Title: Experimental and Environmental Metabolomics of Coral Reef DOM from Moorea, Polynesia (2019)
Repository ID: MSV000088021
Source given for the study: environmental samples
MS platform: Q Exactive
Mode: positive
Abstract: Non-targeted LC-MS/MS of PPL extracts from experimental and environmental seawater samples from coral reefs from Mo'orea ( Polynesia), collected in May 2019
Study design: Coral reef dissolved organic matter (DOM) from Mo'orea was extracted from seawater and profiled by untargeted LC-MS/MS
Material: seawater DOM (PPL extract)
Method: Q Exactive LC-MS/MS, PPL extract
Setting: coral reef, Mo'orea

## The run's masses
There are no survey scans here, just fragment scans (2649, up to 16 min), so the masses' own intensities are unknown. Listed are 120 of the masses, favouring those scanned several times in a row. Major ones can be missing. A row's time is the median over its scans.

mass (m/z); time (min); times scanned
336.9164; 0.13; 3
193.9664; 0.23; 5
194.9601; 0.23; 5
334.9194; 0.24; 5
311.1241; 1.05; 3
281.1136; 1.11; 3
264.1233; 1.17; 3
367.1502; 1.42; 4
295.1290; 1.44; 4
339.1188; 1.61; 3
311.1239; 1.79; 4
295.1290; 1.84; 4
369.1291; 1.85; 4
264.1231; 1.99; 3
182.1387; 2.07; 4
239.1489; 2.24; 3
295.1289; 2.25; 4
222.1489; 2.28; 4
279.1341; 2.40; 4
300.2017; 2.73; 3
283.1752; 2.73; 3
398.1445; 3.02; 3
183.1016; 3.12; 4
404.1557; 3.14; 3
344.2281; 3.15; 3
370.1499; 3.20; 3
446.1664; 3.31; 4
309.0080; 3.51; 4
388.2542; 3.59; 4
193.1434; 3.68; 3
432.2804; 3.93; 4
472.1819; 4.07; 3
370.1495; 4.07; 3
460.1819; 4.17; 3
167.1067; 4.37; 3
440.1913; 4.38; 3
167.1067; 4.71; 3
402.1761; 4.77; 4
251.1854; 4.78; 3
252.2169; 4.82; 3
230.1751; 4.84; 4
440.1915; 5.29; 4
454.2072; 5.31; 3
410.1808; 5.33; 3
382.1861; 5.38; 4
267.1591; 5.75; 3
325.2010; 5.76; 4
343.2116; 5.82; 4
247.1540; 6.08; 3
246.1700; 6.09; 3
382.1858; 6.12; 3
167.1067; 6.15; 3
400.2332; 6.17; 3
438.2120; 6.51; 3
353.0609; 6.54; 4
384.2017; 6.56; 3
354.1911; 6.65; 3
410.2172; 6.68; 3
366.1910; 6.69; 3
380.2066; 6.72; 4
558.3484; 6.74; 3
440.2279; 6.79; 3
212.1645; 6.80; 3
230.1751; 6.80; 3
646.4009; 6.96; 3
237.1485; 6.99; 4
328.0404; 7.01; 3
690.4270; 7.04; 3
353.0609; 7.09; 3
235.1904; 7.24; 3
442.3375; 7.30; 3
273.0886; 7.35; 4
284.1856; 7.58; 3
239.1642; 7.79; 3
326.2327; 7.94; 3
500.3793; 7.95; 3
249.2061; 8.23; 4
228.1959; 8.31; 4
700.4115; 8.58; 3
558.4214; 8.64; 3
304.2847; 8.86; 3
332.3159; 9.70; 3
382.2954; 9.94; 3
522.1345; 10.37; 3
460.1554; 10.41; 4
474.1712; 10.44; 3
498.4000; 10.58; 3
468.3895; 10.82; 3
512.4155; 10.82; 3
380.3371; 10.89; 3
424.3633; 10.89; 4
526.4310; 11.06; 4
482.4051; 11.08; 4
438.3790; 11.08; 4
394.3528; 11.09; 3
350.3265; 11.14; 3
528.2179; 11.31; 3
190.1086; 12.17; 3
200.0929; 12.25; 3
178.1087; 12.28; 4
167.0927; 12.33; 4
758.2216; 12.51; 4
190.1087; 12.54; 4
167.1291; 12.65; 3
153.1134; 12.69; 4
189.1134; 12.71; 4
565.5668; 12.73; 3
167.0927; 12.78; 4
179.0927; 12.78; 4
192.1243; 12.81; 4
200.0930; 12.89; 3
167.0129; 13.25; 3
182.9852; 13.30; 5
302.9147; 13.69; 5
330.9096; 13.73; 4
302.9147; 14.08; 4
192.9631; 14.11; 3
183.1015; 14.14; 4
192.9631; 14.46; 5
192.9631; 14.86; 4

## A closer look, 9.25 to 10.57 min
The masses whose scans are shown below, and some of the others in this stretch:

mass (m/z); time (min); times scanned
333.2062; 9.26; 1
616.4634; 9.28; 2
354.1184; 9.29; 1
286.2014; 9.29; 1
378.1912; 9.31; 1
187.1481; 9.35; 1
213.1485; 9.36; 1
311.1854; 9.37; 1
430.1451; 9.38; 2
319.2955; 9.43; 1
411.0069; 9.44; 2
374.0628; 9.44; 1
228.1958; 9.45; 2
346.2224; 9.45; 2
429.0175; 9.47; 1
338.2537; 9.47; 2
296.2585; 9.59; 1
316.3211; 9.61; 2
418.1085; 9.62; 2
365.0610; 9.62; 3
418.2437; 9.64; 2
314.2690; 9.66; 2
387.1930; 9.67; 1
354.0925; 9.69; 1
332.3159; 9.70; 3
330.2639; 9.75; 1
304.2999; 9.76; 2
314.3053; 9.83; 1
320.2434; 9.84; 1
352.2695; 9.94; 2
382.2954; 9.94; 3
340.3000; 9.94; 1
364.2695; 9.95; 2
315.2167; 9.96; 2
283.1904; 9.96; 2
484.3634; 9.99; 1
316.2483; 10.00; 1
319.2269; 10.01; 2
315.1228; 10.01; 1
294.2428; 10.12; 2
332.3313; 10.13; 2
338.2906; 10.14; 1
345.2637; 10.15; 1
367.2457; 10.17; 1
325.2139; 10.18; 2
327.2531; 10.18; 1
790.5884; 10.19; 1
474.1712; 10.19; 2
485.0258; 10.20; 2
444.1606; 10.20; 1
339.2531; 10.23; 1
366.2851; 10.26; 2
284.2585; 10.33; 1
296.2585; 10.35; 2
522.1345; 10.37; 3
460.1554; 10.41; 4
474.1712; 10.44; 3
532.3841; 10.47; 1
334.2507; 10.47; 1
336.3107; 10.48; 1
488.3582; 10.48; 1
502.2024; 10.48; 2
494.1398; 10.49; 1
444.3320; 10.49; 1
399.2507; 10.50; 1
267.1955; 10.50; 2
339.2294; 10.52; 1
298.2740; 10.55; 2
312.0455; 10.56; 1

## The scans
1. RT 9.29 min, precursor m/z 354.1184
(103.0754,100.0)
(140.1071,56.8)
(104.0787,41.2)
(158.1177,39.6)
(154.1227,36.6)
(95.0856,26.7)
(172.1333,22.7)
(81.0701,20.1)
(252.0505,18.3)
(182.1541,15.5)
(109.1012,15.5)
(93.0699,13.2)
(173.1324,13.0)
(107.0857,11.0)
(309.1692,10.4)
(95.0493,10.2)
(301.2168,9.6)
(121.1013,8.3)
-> Best ion formula, uncertain: C16H20NO8+. (p = 0.53).
Annotated peaks:
- 252.0505 = C11H10NO6+ loss of C5H10O2
- 173.1324 = C13H17+ loss of C3H3NO8
- 158.1177 = C8H16NO2+ loss of C8H4O6
- 154.1227 = C9H16NO+ loss of C7H4O7
- 140.1071 = C8H14NO+
- 121.1013 = C9H13+
- 109.1012 = C8H13+
- 107.0857 = C8H11+
- 103.0754 = C5H11O2+
- 95.0856 = C7H11+
- 95.0493 = C6H7O+
- 93.0699 = C7H9+
- 81.0701 = C6H9+

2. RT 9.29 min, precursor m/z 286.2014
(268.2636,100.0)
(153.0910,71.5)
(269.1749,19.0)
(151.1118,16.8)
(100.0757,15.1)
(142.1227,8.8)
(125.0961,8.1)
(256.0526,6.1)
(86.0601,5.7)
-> Likely formula C15H24O4 ([M+NH4]+, ion C15H28NO4+). (p = 0.86).
Annotated peaks:
- 269.1749 = C15H25O4+ loss of NH3
- 153.0910 = C9H13O2+ loss of C6H15NO2
- 151.1118 = C10H15O+ loss of C5H13NO3
- 125.0961 = C8H13O+ loss of C7H15NO3

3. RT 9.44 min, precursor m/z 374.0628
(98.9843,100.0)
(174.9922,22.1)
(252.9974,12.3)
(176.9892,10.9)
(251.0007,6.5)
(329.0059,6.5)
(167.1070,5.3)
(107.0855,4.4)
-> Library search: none. Ranked ion formulas (unconfirmed): C14H17NO9P+ 0.20. Small ions: 167.1070 C10H15O2+.

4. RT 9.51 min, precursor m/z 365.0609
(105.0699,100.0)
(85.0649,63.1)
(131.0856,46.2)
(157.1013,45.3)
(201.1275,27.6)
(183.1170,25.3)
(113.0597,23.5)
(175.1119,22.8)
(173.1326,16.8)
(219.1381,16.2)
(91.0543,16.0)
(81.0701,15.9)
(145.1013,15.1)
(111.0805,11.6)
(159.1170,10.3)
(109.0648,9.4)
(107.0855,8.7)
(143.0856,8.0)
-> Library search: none. No formula scored well. Small ions: 159.1170 C12H15+, 157.1013 C12H13+, 145.1013 C11H13+, 143.0856 C11H11+, 131.0856 C10H11+, 113.0597 C6H9O2+, 111.0805 C7H11O+, 109.0648 C7H9O+, 107.0855 C8H11+, 105.0699 C8H9+, 91.0543 C7H7+, 85.0649 C5H9O+, 81.0701 C6H9+. Often a marker: 91.0543 (benzyl or tropylium); isomers are possible.

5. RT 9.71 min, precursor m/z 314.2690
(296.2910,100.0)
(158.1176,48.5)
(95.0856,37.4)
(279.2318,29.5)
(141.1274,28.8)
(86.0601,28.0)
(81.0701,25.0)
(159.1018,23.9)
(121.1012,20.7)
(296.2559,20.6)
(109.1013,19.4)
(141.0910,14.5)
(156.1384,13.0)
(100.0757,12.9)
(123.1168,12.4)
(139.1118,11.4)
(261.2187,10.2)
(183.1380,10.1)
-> Likely formula C18H35NO3 ([M+H]+, ion C18H36NO3+). (p = 0.78).
Annotated peaks:
- 279.2318 = C18H31O2+ loss of H2O + NH3
- 183.1380 = C11H19O2+ loss of C7H17NO
- 159.1018 = C8H15O3+ loss of C10H21N
- 158.1176 = C8H16NO2+ loss of C10H20O
- 156.1384 = C9H18NO+ loss of C9H18O2
- 141.1274 = C9H17O+ loss of C9H19NO2
- 141.0910 = C8H13O2+ loss of C10H23NO
- 139.1118 = C9H15O+ loss of C9H21NO2
- 123.1168 = C9H15+ loss of C9H21NO3
- 121.1012 = C9H13+
- 109.1013 = C8H13+
- 100.0757 = C5H10NO+
- 95.0856 = C7H11+
- 86.0601 = C4H8NO+
- 81.0701 = C6H9+

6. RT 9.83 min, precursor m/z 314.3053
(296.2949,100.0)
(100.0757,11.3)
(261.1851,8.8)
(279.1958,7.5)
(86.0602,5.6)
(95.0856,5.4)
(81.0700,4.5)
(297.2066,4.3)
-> Tentatively the lipid SPB 19:1;O2 (C19H39NO2, [M+H]+). (p = 0.57).
Annotated peaks:
- 296.2949 = C19H38NO+ loss of H2O
- 100.0757 = C5H10NO+
- 95.0856 = C7H11+
- 86.0602 = C4H8NO+
- 81.0700 = C6H9+

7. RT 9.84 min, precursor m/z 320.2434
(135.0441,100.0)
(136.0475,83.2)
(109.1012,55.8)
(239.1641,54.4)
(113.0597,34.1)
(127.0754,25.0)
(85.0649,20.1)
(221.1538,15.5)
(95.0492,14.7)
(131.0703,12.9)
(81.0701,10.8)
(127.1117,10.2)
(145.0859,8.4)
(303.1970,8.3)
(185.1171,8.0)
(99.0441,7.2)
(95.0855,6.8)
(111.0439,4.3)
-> Likely formula C16H30O5 ([M+NH4]+, ion C16H34NO5+). (p = 0.86).
Annotated peaks:
- 239.1641 = C14H23O3+
- 221.1538 = C14H21O2+
- 145.0859 = C7H13O3+ loss of C9H21NO2
- 135.0441 = C8H7O2+
- 131.0703 = C6H11O3+ loss of C10H23NO2
- 127.1117 = C8H15O+ loss of C8H19NO4
- 127.0754 = C7H11O2+
- 113.0597 = C6H9O2+
- 111.0439 = C6H7O2+
- 109.1012 = C8H13+
- 99.0441 = C5H7O2+
- 95.0855 = C7H11+
- 95.0492 = C6H7O+
- 85.0649 = C5H9O+
- 81.0701 = C6H9+

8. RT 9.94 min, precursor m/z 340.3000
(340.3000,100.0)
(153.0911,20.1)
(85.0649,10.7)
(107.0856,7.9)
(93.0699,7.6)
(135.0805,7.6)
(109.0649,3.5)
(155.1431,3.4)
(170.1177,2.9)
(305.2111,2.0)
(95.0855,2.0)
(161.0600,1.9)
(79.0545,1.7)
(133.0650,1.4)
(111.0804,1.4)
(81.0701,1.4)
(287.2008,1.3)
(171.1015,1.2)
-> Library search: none. No formula scored well. Small ions: 135.0805 C9H11O+, 111.0804 C7H11O+, 109.0649 C7H9O+, 107.0856 C8H11+, 95.0855 C7H11+, 93.0699 C7H9+, 85.0649 C5H9O+, 81.0701 C6H9+, 79.0545 C6H7+.

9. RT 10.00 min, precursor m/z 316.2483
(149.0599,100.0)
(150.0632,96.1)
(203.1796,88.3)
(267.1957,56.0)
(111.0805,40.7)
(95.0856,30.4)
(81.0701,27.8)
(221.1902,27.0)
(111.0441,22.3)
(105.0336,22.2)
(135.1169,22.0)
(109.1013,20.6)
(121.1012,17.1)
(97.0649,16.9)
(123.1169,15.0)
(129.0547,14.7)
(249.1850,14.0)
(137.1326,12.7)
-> Likely formula C17H30O4 ([M+NH4]+, ion C17H34NO4+). (p = 0.90).
Annotated peaks:
- 267.1957 = C16H27O3+
- 249.1850 = C16H25O2+
- 221.1902 = C15H25O+
- 203.1796 = C15H23+
- 149.0599 = C9H9O2+
- 137.1326 = C10H17+ loss of C7H17NO4
- 135.1169 = C10H15+
- 129.0547 = C6H9O3+ loss of C11H25NO
- 123.1169 = C9H15+ loss of C8H19NO4
- 121.1012 = C9H13+
- 111.0805 = C7H11O+
- 111.0441 = C6H7O2+
- 109.1013 = C8H13+
- 105.0336 = C7H5O+
- 97.0649 = C6H9O+
- 95.0856 = C7H11+
- 81.0701 = C6H9+

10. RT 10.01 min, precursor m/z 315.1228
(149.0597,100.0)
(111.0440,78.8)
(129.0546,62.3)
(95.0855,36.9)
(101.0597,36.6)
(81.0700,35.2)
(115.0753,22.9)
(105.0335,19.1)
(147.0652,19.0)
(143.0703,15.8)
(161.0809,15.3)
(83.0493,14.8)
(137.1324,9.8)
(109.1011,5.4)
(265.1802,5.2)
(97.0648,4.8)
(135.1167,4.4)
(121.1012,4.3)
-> Likely Diethylene glycol dibenzoate, O=C(OCCOCCOC(=O)c1ccccc1)c1ccccc1 or a close isomer (C18H18O5, [M+H]+). (p = 0.71).
Annotated peaks:
- 161.0809 = C7H13O4+ loss of C11H6O
- 149.0597 = C9H9O2+ loss of C9H10O3
- 147.0652 = C6H11O4+ loss of C12H8O
- 143.0703 = C7H11O3+ loss of C11H8O2
- 135.1167 = C10H15+ loss of C8H4O5
- 129.0546 = C6H9O3+ loss of C12H10O2
- 121.1012 = C9H13+ loss of C9H6O5
- 115.0753 = C6H11O2+
- 111.0440 = C6H7O2+
- 109.1011 = C8H13+
- 105.0335 = C7H5O+
- 101.0597 = C5H9O2+
- 97.0648 = C6H9O+
- 95.0855 = C7H11+
- 83.0493 = C5H7O+
- 81.0700 = C6H9+
Ranked candidates for C18H18O5 [M+H]+:
- Diethylene glycol dibenzoate, O=C(OCCOCCOC(=O)c1ccccc1)c1ccccc1 (25%)
- other (75%)

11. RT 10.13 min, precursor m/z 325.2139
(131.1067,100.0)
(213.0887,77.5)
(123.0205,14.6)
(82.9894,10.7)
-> Best ion formula, uncertain: C15H34O5P+. (p = 0.78).
Annotated peaks:
- 213.0887 = C7H18O5P+ loss of C8H16
- 131.1067 = C7H15O2+ loss of C8H19O3P
- 123.0205 = C3H8O3P+
- 82.9894 = H4O3P+

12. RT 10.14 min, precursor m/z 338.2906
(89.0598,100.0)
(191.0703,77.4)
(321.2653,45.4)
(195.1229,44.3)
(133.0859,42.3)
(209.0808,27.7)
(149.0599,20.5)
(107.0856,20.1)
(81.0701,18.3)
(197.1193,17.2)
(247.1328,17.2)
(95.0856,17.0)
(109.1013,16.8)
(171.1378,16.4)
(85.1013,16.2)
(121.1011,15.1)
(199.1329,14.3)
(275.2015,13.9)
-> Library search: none. No formula scored well. Precursor loses NH3 to 321.2653. Small ions: 133.0859 C6H13O3+, 121.1011 C9H13+, 109.1013 C8H13+, 107.0856 C8H11+, 95.0856 C7H11+, 89.0598 C4H9O2+, 85.1013 C6H13+, 81.0701 C6H9+. Often a marker: 133.0859 (polyethylene glycol unit), 89.0598 (polyethylene glycol unit); isomers are possible.

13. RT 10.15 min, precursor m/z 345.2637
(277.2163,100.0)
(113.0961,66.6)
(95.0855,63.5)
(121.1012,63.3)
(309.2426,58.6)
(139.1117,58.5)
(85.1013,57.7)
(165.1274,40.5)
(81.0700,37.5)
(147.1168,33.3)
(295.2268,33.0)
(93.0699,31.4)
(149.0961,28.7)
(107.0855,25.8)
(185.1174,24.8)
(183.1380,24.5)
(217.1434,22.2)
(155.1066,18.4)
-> Tentatively the lipid FA 18:1;O3 methyl ester (C19H36O5, [M+H]+). (p = 0.54).
Annotated peaks:
- 309.2426 = C19H33O3+ loss of 2 H2O
- 295.2268 = C18H31O3+
- 277.2163 = C18H29O2+
- 217.1434 = C11H21O4+ loss of C8H16O
- 185.1174 = C10H17O3+ loss of C9H20O2
- 183.1380 = C11H19O2+ loss of C8H18O3
- 165.1274 = C11H17O+
- 155.1066 = C9H15O2+ loss of C10H22O3
- 149.0961 = C10H13O+
- 147.1168 = C11H15+
- 139.1117 = C9H15O+
- 121.1012 = C9H13+
- 113.0961 = C7H13O+
- 107.0855 = C8H11+
- 95.0855 = C7H11+
- 93.0699 = C7H9+
- 85.1013 = C6H13+
- 81.0700 = C6H9+

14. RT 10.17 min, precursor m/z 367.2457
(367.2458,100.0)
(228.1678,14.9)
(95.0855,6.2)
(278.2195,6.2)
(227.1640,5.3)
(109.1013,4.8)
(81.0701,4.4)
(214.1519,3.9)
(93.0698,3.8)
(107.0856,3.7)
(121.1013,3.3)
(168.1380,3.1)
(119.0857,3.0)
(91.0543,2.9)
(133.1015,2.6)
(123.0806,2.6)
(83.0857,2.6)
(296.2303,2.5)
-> Comes out with scan 13, and the two masses fit one molecule, C19H36O5, as [M+H]+ there and [M+Na]+ here. That would make the ion C19H36NaO5+.
Annotated peaks:
- 367.2458 = precursor
- 227.1640 = C13H23O3+ loss of C6H13NaO2
- 133.1015 = C10H13+
- 123.0806 = C8H11O+
- 121.1013 = C9H13+
- 119.0857 = C9H11+
- 109.1013 = C8H13+
- 107.0856 = C8H11+
- 95.0855 = C7H11+
- 93.0698 = C7H9+
- 91.0543 = C7H7+
- 83.0857 = C6H11+
- 81.0701 = C6H9+

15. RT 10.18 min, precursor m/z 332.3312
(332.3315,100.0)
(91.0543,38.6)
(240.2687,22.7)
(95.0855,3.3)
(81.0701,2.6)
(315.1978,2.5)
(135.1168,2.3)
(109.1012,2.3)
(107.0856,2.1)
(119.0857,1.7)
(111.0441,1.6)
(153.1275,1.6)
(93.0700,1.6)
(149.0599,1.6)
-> Likely Benzyl-dimethyl-tetradecylammonium, CCCCCCCCCCCCCC[N+](C)(C)Cc1ccccc1 or a close isomer (C23H42N, [M]+). (p = 0.90). Class: Benzene and substituted derivatives.
Annotated peaks:
- 332.3315 = precursor
- 240.2687 = C16H34N+ loss of C7H8
- 135.1168 = C10H15+ loss of C13H27N
- 119.0857 = C9H11+
- 109.1012 = C8H13+
- 107.0856 = C8H11+
- 95.0855 = C7H11+
- 93.0700 = C7H9+
- 91.0543 = C7H7+
- 81.0701 = C6H9+

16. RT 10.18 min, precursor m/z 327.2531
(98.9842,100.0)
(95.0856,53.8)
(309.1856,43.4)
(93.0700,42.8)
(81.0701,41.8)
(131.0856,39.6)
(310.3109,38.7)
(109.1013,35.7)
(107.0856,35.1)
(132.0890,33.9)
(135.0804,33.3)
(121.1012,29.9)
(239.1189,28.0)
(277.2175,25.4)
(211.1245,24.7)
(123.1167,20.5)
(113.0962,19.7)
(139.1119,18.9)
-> The ion is C19H35O4+. (p = 0.95).
Annotated peaks:
- 139.1119 = C9H15O+ loss of C10H20O3
- 135.0804 = C9H11O+
- 131.0856 = C10H11+
- 123.1167 = C9H15+
- 121.1012 = C9H13+
- 113.0962 = C7H13O+
- 109.1013 = C8H13+
- 107.0856 = C8H11+
- 95.0856 = C7H11+
- 93.0700 = C7H9+
- 81.0701 = C6H9+

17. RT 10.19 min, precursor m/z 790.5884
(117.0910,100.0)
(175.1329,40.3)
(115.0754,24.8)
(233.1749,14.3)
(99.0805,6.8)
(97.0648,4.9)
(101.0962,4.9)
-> Likely CC(O)COC(C)COC(C)COC(C)COC(C)COC(C)COC(C)COC(C)COC(C)COC(C)COC(C)COC(C)COC(C)CO (C39H80O14, [M+NH4]+). (p = 0.76). Class: Organooxygen compounds.
Annotated peaks:
- 233.1749 = C12H25O4+
- 175.1329 = C9H19O3+
- 117.0910 = C6H13O2+
- 115.0754 = C6H11O2+
- 101.0962 = C6H13O+
- 99.0805 = C6H11O+
- 97.0648 = C6H9O+
Ranked candidates for C39H80O14 [M+NH4]+:
- CC(O)COC(C)COC(C)COC(C)COC(C)COC(C)COC(C)COC(C)COC(C)COC(C)COC(C)COC(C)COC(C)CO (76%)
- other (24%)

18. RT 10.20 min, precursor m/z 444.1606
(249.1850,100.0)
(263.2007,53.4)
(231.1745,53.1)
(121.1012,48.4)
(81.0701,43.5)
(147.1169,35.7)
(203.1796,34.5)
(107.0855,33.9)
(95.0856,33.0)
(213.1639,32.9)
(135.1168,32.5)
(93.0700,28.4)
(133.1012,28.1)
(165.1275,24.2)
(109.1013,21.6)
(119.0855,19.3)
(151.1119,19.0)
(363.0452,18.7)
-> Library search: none. No formula scored well. Small ions: 165.1275 C11H17O+, 151.1119 C10H15O+, 147.1169 C11H15+, 135.1168 C10H15+, 133.1012 C10H13+, 121.1012 C9H13+, 119.0855 C9H11+, 109.1013 C8H13+, 107.0855 C8H11+, 95.0856 C7H11+, 93.0700 C7H9+, 81.0701 C6H9+.

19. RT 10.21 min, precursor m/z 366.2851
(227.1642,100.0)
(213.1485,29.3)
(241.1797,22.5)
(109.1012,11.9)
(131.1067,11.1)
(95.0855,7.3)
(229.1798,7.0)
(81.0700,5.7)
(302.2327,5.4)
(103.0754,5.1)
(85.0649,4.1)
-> Best ion formula, uncertain: C18H40NO6+. Another ion of the same compound would help confirm this. Some main peaks are unassigned, so the spectrum may be mixed.

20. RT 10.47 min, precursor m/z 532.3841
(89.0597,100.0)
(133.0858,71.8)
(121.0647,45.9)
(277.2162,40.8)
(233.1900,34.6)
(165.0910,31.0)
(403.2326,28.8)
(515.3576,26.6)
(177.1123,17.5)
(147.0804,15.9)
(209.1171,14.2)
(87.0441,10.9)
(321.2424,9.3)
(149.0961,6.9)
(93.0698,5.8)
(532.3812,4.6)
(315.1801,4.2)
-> Likely CC(C)(C)CC(C)(C)c1ccc(OCCOCCOCCOCCOCCOCCOCCO)cc1 (C28H50O8, [M+NH4]+). (p = 0.75). Class: Benzene and substituted derivatives.
Annotated peaks:
- 532.3812 = precursor
- 515.3576 = C28H51O8+ loss of NH3
- 403.2326 = C20H35O8+ (*c1ccc(OCCOCCOCCOCCOCCOCCOCCO)cc1)
- 315.1801 = C16H27O6+
- 277.2162 = C18H29O2+ (*CCOCCOc1ccc(C(C)(C)CC(C)(C)C)cc1)
- 233.1900 = C16H25O+ (*CCOc1ccc(C(C)(C)CC(C)(C)C)cc1)
- 209.1171 = C12H17O3+
- 165.0910 = C10H13O2+
- 149.0961 = C10H13O+
- 147.0804 = C10H11O+
- 121.0647 = C8H9O+
- 93.0698 = C7H9+
- 87.0441 = C4H7O2+
Ranked candidates for C28H50O8 [M+NH4]+:
- CC(C)(C)CC(C)(C)c1ccc(OCCOCCOCCOCCOCCOCCOCCO)cc1 (75%)
- other (25%)

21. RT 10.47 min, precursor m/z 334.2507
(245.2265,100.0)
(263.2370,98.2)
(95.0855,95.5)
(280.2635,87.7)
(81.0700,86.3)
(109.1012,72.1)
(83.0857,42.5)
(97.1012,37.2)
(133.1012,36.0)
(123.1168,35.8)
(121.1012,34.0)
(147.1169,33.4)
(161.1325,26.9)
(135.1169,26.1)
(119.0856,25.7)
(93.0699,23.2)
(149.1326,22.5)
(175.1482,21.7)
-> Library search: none. Ranked ion formulas (unconfirmed): C17H37NO3P+ 0.14. Small ions: 161.1325 C12H17+, 149.1326 C11H17+, 147.1169 C11H15+, 135.1169 C10H15+, 133.1012 C10H13+, 123.1168 C9H15+, 121.1012 C9H13+, 119.0856 C9H11+, 109.1012 C8H13+, 97.1012 C7H13+, 95.0855 C7H11+, 93.0699 C7H9+, 83.0857 C6H11+, 81.0700 C6H9+.

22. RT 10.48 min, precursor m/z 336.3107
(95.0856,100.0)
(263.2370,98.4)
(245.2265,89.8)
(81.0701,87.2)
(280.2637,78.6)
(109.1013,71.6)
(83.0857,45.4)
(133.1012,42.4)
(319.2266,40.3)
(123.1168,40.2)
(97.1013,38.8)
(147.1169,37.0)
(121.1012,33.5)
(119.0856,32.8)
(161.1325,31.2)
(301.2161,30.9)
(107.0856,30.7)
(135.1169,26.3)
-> Likely formula C18H38O4 ([M+NH4]+, ion C18H42NO4+). (p = 0.74).
Annotated peaks:
- 161.1325 = C12H17+
- 147.1169 = C11H15+
- 135.1169 = C10H15+
- 133.1012 = C10H13+
- 123.1168 = C9H15+
- 121.1012 = C9H13+
- 119.0856 = C9H11+
- 109.1013 = C8H13+
- 107.0856 = C8H11+
- 97.1013 = C7H13+
- 95.0856 = C7H11+
- 83.0857 = C6H11+
- 81.0701 = C6H9+

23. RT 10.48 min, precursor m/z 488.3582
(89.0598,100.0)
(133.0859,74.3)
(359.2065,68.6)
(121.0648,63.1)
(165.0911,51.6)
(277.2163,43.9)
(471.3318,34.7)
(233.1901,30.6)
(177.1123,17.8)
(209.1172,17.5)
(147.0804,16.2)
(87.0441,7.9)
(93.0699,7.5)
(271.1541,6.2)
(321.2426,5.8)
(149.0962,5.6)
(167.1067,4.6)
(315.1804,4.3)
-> Likely CC(C)(C)CC(C)(C)c1ccc(OCCOCCOCCOCCOCCOCCO)cc1 (C26H46O7, [M+NH4]+). (p = 0.78). Class: Benzene and substituted derivatives.
Annotated peaks:
- 471.3318 = C26H47O7+ loss of NH3
- 359.2065 = C18H31O7+ (*c1ccc(OCCOCCOCCOCCOCCOCCO)cc1)
- 315.1804 = C16H27O6+ loss of C10H23NO
- 271.1541 = C14H23O5+
- 233.1901 = C16H25O+ (*CCOc1ccc(C(C)(C)CC(C)(C)C)cc1)
- 209.1172 = C12H17O3+
- 167.1067 = C10H15O2+
- 165.0911 = C10H13O2+
- 149.0962 = C10H13O+
- 147.0804 = C10H11O+
- 121.0648 = C8H9O+
- 93.0699 = C7H9+
- 87.0441 = C4H7O2+
Ranked candidates for C26H46O7 [M+NH4]+:
- CC(C)(C)CC(C)(C)c1ccc(OCCOCCOCCOCCOCCOCCO)cc1 (78%)
- other (22%)

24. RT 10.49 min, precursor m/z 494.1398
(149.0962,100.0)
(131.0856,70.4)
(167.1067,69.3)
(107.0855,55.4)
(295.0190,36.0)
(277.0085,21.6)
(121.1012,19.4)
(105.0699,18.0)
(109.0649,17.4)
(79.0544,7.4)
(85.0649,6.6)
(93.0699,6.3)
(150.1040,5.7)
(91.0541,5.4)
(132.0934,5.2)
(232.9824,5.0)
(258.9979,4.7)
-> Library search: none. Ranked ion formulas (unconfirmed): C21H24N3O11+ 0.11. Small ions: 167.1067 C10H15O2+, 149.0962 C10H13O+, 131.0856 C10H11+, 121.1012 C9H13+, 109.0649 C7H9O+, 107.0855 C8H11+, 105.0699 C8H9+, 93.0699 C7H9+, 91.0541 C7H7+, 85.0649 C5H9O+, 79.0544 C6H7+.

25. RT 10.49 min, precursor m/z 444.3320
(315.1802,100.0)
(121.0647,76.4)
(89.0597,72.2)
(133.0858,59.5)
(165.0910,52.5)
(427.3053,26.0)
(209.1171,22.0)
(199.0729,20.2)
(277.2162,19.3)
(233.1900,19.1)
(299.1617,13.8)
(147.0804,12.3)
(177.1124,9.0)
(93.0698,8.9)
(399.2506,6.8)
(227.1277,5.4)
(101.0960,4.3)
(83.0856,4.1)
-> Likely CC(C)(C)CC(C)(C)c1ccc(OCCOCCOCCOCCOCCO)cc1 (C24H42O6, [M+NH4]+). (p = 0.75). Class: Benzene and substituted derivatives.
Annotated peaks:
- 427.3053 = C24H43O6+ loss of NH3
- 315.1802 = C16H27O6+ (*c1ccc(OCCOCCOCCOCCOCCO)cc1)
- 233.1900 = C16H25O+ (*CCOc1ccc(C(C)(C)CC(C)(C)C)cc1)
- 227.1277 = C12H19O4+
- 209.1171 = C12H17O3+
- 165.0910 = C10H13O2+
- 147.0804 = C10H11O+
- 121.0647 = C8H9O+
- 101.0960 = C6H13O+
- 93.0698 = C7H9+
- 83.0856 = C6H11+
Ranked candidates for C24H42O6 [M+NH4]+:
- CC(C)(C)CC(C)(C)c1ccc(OCCOCCOCCOCCOCCO)cc1 (75%)
- other (25%)

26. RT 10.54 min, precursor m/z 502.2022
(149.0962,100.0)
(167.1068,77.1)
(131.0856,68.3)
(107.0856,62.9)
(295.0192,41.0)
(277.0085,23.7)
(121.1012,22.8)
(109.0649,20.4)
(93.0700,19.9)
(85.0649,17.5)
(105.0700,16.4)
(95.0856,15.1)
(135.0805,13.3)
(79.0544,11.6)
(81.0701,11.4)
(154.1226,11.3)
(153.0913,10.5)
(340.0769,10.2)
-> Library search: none. Ranked ion formulas (unconfirmed): C33H28NO4+ 0.30. Small ions: 167.1068 C10H15O2+, 154.1226 C9H16NO+, 153.0913 C9H13O2+, 149.0962 C10H13O+, 135.0805 C9H11O+, 131.0856 C10H11+, 121.1012 C9H13+, 109.0649 C7H9O+, 107.0856 C8H11+, 105.0700 C8H9+, 95.0856 C7H11+, 93.0700 C7H9+, 85.0649 C5H9O+, 81.0701 C6H9+, 79.0544 C6H7+.

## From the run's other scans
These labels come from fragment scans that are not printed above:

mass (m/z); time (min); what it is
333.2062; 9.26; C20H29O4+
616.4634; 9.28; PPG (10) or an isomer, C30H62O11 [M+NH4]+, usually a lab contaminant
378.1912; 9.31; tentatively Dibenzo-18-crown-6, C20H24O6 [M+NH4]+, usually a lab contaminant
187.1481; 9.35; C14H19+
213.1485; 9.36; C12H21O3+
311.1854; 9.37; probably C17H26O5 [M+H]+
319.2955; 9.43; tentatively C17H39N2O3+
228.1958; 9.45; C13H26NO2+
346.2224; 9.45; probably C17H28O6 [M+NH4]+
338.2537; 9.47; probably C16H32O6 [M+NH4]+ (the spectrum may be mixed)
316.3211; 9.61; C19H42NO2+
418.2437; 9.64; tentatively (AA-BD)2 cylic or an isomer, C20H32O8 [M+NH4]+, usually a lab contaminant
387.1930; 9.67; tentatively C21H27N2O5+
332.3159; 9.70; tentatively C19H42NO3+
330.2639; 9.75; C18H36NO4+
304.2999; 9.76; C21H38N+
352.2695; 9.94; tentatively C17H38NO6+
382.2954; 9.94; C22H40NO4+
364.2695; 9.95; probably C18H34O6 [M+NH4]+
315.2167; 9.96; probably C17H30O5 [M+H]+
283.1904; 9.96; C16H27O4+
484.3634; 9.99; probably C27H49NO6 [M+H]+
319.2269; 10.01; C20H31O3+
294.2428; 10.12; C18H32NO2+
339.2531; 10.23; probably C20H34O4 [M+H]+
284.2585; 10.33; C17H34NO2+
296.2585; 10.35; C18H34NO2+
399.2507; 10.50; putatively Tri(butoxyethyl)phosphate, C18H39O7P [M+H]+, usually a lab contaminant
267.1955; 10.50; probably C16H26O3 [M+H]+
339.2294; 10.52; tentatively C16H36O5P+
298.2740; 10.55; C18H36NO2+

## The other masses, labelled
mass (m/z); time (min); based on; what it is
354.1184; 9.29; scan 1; tentatively C16H20NO8+
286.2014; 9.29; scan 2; probably C15H24O4 [M+NH4]+
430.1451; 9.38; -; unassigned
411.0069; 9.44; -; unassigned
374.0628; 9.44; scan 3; unassigned
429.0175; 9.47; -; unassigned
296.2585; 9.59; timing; probably [M+H-H2O]+ of the molecule that gives 314.2690 (C18H35NO3)
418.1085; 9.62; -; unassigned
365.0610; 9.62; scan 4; unassigned
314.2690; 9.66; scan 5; probably C18H35NO3 [M+H]+
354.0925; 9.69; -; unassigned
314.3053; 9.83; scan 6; tentatively SPB 19:1;O2, C19H39NO2 [M+H]+
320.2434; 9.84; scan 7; probably C16H30O5 [M+NH4]+
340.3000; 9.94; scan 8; unassigned
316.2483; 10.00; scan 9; probably C17H30O4 [M+NH4]+
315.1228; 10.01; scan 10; likely Diethylene glycol dibenzoate or an isomer, C18H18O5 [M+H]+, usually a lab contaminant
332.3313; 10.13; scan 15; likely Benzyl-dimethyl-tetradecylammonium or an isomer, C23H42N [M]+, usually a lab contaminant
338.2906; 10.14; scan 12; unassigned
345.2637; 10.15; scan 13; tentatively FA 18:1;O3 methyl ester, C19H36O5 [M+H]+
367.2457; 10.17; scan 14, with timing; probably [M+Na]+ of the molecule that gives 345.2637 (tentatively FA 18:1;O3 methyl ester)
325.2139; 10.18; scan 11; tentatively C15H34O5P+
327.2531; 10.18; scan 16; C19H35O4+
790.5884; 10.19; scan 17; likely CC(O)COC(C)COC(C)COC(C)COC(C)COC(C)COC(C)COC(C)COC(C)COC(C)COC(C)COC(C)COC(C)CO, C39H80O14 [M+NH4]+, usually a lab contaminant
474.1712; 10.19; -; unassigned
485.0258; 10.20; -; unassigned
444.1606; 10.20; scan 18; unassigned
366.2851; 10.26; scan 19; tentatively C18H40NO6+ (the spectrum may be mixed)
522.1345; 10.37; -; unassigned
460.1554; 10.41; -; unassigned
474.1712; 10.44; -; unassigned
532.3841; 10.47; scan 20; likely CC(C)(C)CC(C)(C)c1ccc(OCCOCCOCCOCCOCCOCCOCCO)cc1, C28H50O8 [M+NH4]+, usually a lab contaminant
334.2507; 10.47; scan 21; unassigned
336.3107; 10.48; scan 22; probably C18H38O4 [M+NH4]+, in a PEG-type series, so probably a contaminant
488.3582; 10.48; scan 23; likely CC(C)(C)CC(C)(C)c1ccc(OCCOCCOCCOCCOCCOCCO)cc1, C26H46O7 [M+NH4]+, usually a lab contaminant
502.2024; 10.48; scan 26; unassigned
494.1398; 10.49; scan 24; unassigned
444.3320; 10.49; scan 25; likely CC(C)(C)CC(C)(C)c1ccc(OCCOCCOCCOCCOCCO)cc1, C24H42O6 [M+NH4]+, usually a lab contaminant
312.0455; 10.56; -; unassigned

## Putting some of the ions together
- At 9.66 min, 2 masses probably come from one molecule, C18H35NO3: 314.2690 [M+H]+ and 296.2585 [M+H-H2O]+.
- At 10.15 min, 2 masses probably come from one molecule, tentatively FA 18:1;O3 methyl ester (C19H36O5): 345.2637 [M+H]+ and 367.2457 [M+Na]+.